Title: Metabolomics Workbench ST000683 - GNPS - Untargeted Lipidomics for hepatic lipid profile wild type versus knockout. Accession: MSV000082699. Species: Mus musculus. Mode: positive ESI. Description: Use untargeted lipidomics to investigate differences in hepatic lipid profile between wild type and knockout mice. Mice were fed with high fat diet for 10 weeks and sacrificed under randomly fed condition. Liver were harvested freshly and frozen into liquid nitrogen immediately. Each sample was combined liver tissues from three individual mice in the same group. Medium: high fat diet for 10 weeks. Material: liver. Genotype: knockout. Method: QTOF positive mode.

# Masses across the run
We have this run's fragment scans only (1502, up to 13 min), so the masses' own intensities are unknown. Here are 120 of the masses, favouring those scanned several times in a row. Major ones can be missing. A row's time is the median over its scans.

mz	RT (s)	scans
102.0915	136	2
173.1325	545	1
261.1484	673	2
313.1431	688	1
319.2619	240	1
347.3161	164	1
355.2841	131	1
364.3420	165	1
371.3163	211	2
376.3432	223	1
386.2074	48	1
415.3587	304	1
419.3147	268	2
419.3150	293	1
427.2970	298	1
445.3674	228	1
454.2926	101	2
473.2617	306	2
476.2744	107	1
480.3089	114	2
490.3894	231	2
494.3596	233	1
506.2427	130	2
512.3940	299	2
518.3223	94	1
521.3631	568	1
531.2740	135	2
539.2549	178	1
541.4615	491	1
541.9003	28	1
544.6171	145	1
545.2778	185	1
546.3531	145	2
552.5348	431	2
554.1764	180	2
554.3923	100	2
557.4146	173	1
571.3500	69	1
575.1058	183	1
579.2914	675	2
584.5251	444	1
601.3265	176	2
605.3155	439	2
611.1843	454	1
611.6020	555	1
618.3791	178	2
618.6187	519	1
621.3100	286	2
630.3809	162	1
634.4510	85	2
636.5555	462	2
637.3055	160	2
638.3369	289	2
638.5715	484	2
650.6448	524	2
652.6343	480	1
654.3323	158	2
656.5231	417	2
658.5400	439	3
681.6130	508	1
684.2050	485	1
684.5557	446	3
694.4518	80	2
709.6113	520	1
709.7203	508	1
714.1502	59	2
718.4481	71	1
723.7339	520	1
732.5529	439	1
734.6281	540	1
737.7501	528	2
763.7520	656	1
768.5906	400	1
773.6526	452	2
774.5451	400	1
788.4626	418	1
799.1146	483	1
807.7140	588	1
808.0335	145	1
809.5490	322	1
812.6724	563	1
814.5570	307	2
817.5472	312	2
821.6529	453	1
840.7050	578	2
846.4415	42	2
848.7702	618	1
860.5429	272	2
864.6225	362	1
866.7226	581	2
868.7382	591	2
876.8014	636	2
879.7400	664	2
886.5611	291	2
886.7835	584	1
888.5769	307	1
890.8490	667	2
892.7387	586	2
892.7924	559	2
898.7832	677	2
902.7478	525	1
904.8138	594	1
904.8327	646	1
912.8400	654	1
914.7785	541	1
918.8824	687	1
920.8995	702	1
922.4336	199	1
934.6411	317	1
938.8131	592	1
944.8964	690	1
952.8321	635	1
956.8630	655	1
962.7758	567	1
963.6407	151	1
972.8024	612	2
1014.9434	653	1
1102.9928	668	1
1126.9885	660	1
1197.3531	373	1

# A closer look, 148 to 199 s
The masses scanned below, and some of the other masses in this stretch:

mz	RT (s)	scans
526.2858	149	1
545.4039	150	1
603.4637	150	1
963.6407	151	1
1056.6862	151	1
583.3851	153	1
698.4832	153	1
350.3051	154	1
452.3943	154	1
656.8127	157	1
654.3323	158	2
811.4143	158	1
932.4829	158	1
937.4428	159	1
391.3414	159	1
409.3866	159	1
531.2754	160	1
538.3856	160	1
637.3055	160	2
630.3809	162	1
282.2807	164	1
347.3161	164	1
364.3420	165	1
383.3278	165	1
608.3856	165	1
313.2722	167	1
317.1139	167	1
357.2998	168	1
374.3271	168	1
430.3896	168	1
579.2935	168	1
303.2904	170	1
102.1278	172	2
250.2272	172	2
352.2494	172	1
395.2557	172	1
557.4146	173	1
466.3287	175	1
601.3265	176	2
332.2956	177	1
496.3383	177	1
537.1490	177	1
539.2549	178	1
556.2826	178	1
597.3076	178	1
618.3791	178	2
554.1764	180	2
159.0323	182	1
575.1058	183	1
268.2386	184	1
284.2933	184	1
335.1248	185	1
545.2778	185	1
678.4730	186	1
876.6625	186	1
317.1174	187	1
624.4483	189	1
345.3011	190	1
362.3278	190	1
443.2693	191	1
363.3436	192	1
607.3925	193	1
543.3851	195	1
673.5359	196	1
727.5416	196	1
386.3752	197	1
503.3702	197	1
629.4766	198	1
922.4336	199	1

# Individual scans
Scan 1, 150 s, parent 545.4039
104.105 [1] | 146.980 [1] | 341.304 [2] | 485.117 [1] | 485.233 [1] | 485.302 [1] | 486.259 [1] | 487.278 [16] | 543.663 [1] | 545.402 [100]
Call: Ion formula probably C28H58NaO8+. Another ion of the same compound would help confirm this.

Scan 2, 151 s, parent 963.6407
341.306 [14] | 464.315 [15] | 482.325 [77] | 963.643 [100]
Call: Composition C46H97N2O14P2+; not identified further. Likely class: Glycerophospholipids.
Fragment ions: m/z 341.306 C21H41O3+ | m/z 963.643 C46H97N2O14P2+ precursor

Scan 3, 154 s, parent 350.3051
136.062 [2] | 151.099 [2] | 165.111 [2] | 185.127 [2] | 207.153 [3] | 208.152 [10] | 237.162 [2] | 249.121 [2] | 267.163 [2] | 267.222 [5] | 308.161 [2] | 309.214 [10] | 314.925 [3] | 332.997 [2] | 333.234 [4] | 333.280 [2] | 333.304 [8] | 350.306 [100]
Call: Ion formula probably C22H40NO2+.

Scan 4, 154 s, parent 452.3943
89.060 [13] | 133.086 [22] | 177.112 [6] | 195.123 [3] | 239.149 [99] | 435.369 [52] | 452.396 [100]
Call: Likely formula C24H50O6 ([M+NH4]+, ion C24H54NO6+). Likely class: Organooxygen compounds.
Fragment ions: m/z 239.149 C10H23O6+ | m/z 435.369 C24H51O6+ (loss of NH3) | m/z 452.396 C24H54NO6+ precursor
Chance of each structure for C24H50O6 [M+NH4]+: CCCCCCCCCCCCCCOCCOCCOCCOCCOCCO, p=0.43 | CCCCCCCCCCCCC(C)OCCOCCOCCOCCOCCO (in silico), p=0.05 | other, p=0.52

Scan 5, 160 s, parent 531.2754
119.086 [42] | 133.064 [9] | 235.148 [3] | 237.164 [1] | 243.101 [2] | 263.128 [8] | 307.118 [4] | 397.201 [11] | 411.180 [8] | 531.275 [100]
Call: Fragments with one fitting formula: 119.086 C9H11+. Candidate ion formulas, none certain: C33H39O6+ 0.37.

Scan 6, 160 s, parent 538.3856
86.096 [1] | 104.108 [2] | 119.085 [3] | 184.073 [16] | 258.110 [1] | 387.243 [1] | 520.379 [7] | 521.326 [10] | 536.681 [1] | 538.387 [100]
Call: Fragments are those of a lysophosphatidylcholine. Mass fits LPC 19:0, C27H56NO7P, as [M+H]+.
Fragment ions: m/z 104.108 C5H14NO+ | m/z 119.085 C9H11+ | m/z 184.073 C5H15NO4P+ | m/z 520.379 C27H55NO6P+ (loss of H2O) | m/z 538.387 C27H57NO7P+ precursor

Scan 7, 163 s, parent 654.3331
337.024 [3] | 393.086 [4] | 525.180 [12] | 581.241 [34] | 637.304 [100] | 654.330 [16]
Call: [M+NH4]+ of C33H50O8P2; best candidate, uncertain: CC(C)(C)c1ccc(OP2(=O)OCC3(CO2)COP(=O)(Oc2ccc(C(C)(C)C)cc2C(C)(C)C)OC3)c(C(C)(C)C)c1.
Fragment ions: m/z 525.180 C25H35O8P2+ | m/z 581.241 C29H43O8P2+ (loss of C4H11N) | m/z 637.304 C33H51O8P2+ (loss of NH3) | m/z 654.330 C33H54NO8P2+ precursor
Chance of each structure for C33H50O8P2 [M+NH4]+: CC(C)(C)c1ccc(OP2(=O)OCC3(CO2)COP(=O)(Oc2ccc(C(C)(C)C)cc2C(C)(C)C)OC3)c(C(C)(C)C)c1, p=0.63 | other, p=0.37

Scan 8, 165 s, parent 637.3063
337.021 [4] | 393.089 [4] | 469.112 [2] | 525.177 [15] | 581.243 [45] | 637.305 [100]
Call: Elutes with scan 7, and together they fit one molecule, C33H50O8P2, as [M+NH4]+ there and [M+H]+ here. The ion is then C33H51O8P2+.
Fragment ions: m/z 393.089 C15H23O8P2+ | m/z 525.177 C25H35O8P2+ | m/z 581.243 C29H43O8P2+ (loss of C4H8) | m/z 637.305 C33H51O8P2+ precursor

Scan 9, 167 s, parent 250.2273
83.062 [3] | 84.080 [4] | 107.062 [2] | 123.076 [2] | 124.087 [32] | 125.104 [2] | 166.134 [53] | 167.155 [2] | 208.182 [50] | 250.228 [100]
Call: Likely formula C15H27N3 ([M+H]+, ion C15H28N3+).
Fragment ions: m/z 84.080 C5H10N+ | m/z 124.087 C6H10N3+ | m/z 166.134 C9H16N3+ (loss of C6H12) | m/z 208.182 C12H22N3+ (loss of C3H6) | m/z 250.228 C15H28N3+ precursor

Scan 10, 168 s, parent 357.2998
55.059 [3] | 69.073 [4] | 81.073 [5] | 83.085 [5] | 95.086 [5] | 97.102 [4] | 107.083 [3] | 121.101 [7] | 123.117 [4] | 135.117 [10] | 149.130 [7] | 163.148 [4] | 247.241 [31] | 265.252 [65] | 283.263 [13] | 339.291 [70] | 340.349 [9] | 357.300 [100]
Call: Composition C21H41O4+; not identified further. Likely class: Glycerolipids.
Fragment ions: m/z 83.085 C6H11+ | m/z 95.086 C7H11+ | m/z 97.102 C7H13+ | m/z 121.101 C9H13+ | m/z 123.117 C9H15+ | m/z 135.117 C10H15+ | m/z 163.148 C12H19+ | m/z 247.241 C18H31+ | m/z 265.252 C18H33O+ (loss of C3H8O3) | m/z 283.263 C18H35O2+ (loss of C3H6O2) | m/z 339.291 C21H39O3+ (loss of H2O) | m/z 357.300 C21H41O4+ precursor

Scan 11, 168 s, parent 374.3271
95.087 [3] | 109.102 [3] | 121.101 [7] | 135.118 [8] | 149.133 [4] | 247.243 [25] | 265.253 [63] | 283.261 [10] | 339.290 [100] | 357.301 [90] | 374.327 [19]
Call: Lipid MG 18:1 (C21H40O4, [M+NH4]+); chains and positions are not fixed.
Fragment ions: m/z 121.101 C9H13+ | m/z 135.118 C10H15+ | m/z 149.133 C11H17+ | m/z 247.243 C18H31+ | m/z 265.253 C18H33O+ | m/z 339.290 C21H39O3+ (loss of H2O + NH3) | m/z 357.301 C21H41O4+ (loss of NH3) | m/z 374.327 C21H44NO4+ precursor

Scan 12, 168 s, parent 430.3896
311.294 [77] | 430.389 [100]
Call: Ion formula probably C25H52NO4+.
Fragment ions: m/z 311.294 C20H39O2+ | m/z 430.389 C25H52NO4+ precursor
Chance of each structure for C25H52NO4 [M]+: bis(2-hydroxyethyl)-methyl-(2-octadecanoyloxyethyl)azanium, CCCCCCCCCCCCCCCCCC(=O)OCC[N+](C)(CCO)CCO, p=0.13 | other, p=0.87

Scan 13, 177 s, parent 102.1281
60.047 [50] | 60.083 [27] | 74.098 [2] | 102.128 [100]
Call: Ion formula probably C6H16N+.

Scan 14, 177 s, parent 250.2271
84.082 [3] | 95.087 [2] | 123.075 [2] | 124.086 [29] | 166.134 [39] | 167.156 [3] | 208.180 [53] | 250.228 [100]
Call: Likely formula C15H27N3 ([M+H]+, ion C15H28N3+).
Fragment ions: m/z 84.082 C5H10N+ | m/z 124.086 C6H10N3+ | m/z 166.134 C9H16N3+ (loss of C6H12) | m/z 208.180 C12H22N3+ (loss of C3H6) | m/z 250.228 C15H28N3+ precursor

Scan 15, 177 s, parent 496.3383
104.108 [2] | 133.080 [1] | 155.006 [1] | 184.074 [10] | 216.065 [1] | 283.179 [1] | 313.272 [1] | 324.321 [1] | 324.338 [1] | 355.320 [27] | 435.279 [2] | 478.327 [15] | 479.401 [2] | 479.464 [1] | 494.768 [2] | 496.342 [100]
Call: Composition C24H51NO7P+; not identified further.
Fragment ions: m/z 104.108 C5H14NO+ | m/z 184.074 C5H15NO4P+ | m/z 355.320 C22H43O3+ | m/z 478.327 C24H49NO6P+ (loss of H2O) | m/z 496.342 C24H51NO7P+ precursor

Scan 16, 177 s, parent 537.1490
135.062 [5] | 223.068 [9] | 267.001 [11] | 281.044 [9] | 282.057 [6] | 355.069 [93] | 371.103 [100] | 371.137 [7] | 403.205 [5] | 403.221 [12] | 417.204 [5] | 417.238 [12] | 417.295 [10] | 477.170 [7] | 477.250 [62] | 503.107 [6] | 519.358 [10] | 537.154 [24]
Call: Reads as siloxane background ion.

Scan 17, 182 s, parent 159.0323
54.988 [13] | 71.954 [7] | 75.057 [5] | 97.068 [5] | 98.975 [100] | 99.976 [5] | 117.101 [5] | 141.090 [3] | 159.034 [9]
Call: Reads as inorganic or metal-containing ion.

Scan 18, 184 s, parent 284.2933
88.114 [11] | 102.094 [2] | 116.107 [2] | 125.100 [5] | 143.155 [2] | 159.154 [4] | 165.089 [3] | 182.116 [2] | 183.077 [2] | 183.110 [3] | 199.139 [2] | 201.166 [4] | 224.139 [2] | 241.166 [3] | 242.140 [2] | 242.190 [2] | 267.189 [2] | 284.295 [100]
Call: Fragments with one fitting formula: 116.107 C6H14NO+.

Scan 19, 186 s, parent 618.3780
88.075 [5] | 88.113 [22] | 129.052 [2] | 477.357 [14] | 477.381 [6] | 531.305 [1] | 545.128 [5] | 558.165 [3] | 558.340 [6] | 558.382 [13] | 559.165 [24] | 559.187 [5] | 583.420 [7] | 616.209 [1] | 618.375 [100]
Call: Losses from the precursor: C2H8NO4P to 477.357. Fragments with one fitting formula: 88.113 C5H14N+, 88.075 C4H10NO+.

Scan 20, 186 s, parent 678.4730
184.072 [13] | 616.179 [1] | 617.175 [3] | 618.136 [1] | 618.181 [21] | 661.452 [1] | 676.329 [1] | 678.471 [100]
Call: Ion formula probably C35H69NO9P+.

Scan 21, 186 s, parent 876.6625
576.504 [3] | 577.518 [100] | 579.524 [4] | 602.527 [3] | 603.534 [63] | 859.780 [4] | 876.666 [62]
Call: Ion formula probably C44H94NO15+. This spectrum alone may not be enough to confirm it.

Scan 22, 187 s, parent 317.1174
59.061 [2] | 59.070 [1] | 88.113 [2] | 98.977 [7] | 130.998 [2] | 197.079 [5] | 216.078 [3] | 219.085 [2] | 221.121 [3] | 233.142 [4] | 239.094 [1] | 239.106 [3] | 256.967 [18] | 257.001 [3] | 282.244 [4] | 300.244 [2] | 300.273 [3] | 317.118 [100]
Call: Fragments with one fitting formula: 88.113 C5H14N+, 59.061 C2H7N2+.

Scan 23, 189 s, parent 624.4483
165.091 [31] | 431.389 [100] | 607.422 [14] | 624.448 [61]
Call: Likely formula C35H58O8 ([M+NH4]+, ion C35H62NO8+).
Fragment ions: m/z 165.091 C10H13O2+ | m/z 431.389 C29H51O2+ | m/z 607.422 C35H59O8+ (loss of NH3) | m/z 624.448 C35H62NO8+ precursor
Chance of each structure for C35H58O8 [M+NH4]+: Cc1c(C)c2c(c(C)c1OC1OC(C(=O)O)C(O)C(O)C1O)CCC(C)(CCCC(C)CCCC(C)CCCC(C)C)O2 (in silico), p=0.23 | other, p=0.77

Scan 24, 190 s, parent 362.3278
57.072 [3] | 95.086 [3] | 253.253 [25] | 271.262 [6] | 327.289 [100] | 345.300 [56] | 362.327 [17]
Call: Likely the lipid MG 17:0 (C20H40O4, [M+NH4]+).
Fragment ions: m/z 253.253 C17H33O+ | m/z 271.262 C17H35O2+ (loss of C3H9NO2) | m/z 327.289 C20H39O3+ (loss of H2O + NH3) | m/z 345.300 C20H41O4+ (loss of NH3) | m/z 362.327 C20H44NO4+ precursor

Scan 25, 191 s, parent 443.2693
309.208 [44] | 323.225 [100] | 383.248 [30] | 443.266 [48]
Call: Losses from the precursor: C2H4O2 to 383.248. Candidate ion formulas, none certain: C29H35N2O2+ 0.31; C21H39N4O4S+ 0.08.

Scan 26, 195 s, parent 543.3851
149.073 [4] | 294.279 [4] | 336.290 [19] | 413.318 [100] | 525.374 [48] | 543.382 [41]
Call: Likely formula C29H54N2O5S ([M+H]+, ion C29H55N2O5S+). Likely class: Fatty Acyls.
Fragment ions: m/z 294.279 C19H36NO+ | m/z 336.290 C21H38NO2+ | m/z 525.374 C29H53N2O4S+ (loss of H2O) | m/z 543.382 C29H55N2O5S+ precursor
Chance of each structure for C29H54N2O5S [M+H]+: CCCCCCCCC=CCCCCCCCC(=O)SCCNC(=O)CCNC(=O)C(O)C(C)(C)CO (in silico), p=0.17 | other, p=0.83

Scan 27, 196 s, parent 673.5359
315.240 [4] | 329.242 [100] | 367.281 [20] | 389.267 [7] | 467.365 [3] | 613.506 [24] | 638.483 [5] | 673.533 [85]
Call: Candidate ion formulas, none certain: C37H73N2O8+ 0.11.

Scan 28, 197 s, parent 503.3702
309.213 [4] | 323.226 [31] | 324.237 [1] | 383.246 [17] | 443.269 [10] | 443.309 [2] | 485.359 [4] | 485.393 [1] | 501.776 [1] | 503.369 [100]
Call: Ion formula probably C29H52NaO5+. Another ion of the same compound would help confirm this.

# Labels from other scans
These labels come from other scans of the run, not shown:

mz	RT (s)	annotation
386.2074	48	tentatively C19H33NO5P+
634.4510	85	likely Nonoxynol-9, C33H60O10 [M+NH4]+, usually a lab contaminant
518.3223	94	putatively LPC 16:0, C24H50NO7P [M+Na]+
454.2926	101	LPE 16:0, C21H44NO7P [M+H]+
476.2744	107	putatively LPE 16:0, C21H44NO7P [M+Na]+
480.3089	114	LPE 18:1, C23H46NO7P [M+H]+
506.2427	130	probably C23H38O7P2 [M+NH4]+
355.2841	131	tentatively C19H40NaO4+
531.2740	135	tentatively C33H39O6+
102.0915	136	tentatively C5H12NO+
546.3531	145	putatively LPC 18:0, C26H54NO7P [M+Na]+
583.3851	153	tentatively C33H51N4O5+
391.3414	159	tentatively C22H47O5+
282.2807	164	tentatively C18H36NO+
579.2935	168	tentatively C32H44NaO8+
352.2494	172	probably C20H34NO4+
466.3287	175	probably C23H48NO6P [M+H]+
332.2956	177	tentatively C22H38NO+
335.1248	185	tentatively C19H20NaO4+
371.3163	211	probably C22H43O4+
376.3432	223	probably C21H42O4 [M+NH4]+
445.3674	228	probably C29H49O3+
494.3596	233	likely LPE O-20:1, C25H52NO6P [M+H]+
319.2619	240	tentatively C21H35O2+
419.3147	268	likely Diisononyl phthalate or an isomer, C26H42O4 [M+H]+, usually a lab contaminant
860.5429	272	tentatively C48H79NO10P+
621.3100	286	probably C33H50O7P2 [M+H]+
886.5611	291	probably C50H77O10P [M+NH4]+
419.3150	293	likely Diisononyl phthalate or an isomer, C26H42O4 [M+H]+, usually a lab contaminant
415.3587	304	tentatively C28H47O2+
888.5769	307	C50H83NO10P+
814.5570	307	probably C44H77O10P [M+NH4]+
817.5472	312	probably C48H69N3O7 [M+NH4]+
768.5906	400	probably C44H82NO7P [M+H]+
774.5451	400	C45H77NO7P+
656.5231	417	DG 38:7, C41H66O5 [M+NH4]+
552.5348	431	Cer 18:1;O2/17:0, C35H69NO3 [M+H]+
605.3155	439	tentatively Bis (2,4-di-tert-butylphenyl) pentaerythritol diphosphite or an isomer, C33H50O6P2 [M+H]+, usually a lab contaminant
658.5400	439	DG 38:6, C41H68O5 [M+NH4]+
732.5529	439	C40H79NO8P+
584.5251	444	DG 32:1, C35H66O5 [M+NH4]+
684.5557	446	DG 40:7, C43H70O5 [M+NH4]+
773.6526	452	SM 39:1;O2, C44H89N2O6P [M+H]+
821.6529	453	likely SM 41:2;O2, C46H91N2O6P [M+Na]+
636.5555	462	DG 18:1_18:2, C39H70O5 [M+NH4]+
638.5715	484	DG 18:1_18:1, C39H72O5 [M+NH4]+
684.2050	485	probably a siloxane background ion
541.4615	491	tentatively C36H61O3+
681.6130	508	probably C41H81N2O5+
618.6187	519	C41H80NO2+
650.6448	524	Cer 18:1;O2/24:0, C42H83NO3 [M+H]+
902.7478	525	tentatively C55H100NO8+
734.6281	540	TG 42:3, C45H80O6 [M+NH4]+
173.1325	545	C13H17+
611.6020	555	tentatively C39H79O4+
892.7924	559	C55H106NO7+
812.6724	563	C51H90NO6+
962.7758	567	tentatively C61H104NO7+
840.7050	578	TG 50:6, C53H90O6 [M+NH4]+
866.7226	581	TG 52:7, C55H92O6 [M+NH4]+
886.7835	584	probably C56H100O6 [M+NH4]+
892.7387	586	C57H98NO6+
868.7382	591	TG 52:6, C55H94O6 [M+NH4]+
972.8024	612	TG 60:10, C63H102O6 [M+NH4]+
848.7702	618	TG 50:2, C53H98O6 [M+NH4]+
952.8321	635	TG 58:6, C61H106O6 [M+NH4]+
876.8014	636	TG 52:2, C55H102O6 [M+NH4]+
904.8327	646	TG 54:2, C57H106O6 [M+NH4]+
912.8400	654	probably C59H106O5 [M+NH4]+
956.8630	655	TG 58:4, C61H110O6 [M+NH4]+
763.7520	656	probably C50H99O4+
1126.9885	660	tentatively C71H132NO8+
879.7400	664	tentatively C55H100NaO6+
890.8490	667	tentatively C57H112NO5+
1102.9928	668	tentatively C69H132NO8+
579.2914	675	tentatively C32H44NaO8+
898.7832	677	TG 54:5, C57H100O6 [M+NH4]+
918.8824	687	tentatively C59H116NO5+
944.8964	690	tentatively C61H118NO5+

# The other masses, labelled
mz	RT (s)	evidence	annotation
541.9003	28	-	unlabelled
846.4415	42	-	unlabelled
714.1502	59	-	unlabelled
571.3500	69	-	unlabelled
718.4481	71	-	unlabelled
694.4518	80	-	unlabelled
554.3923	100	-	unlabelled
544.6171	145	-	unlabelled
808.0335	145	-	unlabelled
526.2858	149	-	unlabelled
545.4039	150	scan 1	tentatively C28H58NaO8+
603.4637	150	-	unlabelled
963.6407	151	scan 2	C46H97N2O14P2+
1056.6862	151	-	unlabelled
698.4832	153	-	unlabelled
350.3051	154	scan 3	tentatively C22H40NO2+
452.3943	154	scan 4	probably C24H50O6 [M+NH4]+
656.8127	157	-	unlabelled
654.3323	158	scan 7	tentatively CC(C)(C)c1ccc(OP2(=O)OCC3(CO2)COP(=O)(Oc2ccc(C(C)(C)C)cc2C(C)(C)C)OC3)c(C(C)(C)C)c1, C33H50O8P2 [M+NH4]+, usually a lab contaminant
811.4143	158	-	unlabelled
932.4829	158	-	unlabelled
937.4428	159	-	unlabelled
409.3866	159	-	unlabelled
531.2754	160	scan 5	unlabelled
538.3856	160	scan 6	LPC 19:0, C27H56NO7P [M+H]+
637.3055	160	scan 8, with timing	probably [M+H]+ of the molecule that gives 654.3323 (C33H50O8P2), usually a lab contaminant
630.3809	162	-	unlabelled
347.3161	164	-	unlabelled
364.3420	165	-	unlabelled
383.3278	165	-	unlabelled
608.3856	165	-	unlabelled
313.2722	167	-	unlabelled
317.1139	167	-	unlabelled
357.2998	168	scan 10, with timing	probably [M+H]+ of the molecule that gives 374.3271 (MG 18:1)
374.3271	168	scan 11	MG 18:1, C21H40O4 [M+NH4]+
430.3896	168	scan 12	tentatively C25H52NO4+
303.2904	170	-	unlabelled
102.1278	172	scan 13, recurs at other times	tentatively C6H16N+ (perhaps background, or a peak's tail)
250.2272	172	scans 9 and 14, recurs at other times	probably C15H27N3 [M+H]+ (perhaps background, or a peak's tail)
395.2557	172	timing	probably [M+K]+ of the molecule that gives 374.3271 (MG 18:1)
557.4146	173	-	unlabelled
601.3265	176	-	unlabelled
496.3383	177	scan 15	C24H51NO7P+
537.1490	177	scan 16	probably a siloxane background ion
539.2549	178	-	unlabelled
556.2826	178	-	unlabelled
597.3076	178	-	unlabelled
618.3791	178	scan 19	unlabelled
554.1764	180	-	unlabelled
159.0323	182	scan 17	probably an inorganic or metal-containing ion
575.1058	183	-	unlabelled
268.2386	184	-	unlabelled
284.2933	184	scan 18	unlabelled
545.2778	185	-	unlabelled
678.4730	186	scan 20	tentatively C35H69NO9P+
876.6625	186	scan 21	tentatively C44H94NO15+
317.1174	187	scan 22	unlabelled
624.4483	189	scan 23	probably C35H58O8 [M+NH4]+
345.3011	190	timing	probably [M+H]+ of the molecule that gives 362.3278 (likely MG 17:0)
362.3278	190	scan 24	likely MG 17:0, C20H40O4 [M+NH4]+
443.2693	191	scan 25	unlabelled
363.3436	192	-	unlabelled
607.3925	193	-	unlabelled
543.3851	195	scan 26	probably C29H54N2O5S [M+H]+
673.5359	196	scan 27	unlabelled
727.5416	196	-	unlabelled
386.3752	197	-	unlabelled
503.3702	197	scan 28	tentatively C29H52NaO5+
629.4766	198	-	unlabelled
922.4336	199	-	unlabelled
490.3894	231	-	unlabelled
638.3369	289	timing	probably [M+NH4]+ of the molecule that gives 621.3100 (C33H50O7P2)
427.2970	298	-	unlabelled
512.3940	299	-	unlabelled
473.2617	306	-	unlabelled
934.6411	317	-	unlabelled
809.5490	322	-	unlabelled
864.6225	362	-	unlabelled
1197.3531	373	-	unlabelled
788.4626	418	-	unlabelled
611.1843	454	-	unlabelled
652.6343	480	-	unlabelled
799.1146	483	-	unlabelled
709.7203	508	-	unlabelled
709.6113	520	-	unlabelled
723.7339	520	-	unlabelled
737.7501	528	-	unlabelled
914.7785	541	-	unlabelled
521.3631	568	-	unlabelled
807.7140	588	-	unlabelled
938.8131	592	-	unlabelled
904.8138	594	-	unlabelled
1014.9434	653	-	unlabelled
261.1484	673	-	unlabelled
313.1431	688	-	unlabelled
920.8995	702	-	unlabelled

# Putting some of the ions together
- At 158 s, 2 masses probably come from one molecule, tentatively CC(C)(C)c1ccc(OP2(=O)OCC3(CO2)COP(=O)(Oc2ccc(C(C)(C)C)cc2C(C)(C)C)OC3)c(C(C)(C)C)c1 (C33H50O8P2), usually a lab contaminant: 654.3323 [M+NH4]+ and 637.3055 [M+H]+.
- At 168 s, 3 masses probably come from one molecule, MG 18:1 (C21H40O4): 374.3271 [M+NH4]+, 357.2998 [M+H]+ and 395.2557 [M+K]+.
- At 190 s, 2 masses probably come from one molecule, likely MG 17:0 (C20H40O4): 362.3278 [M+NH4]+ and 345.3011 [M+H]+.
- At 286 s, 2 masses probably come from one molecule, C33H50O7P2: 621.3100 [M+H]+ and 638.3369 [M+NH4]+.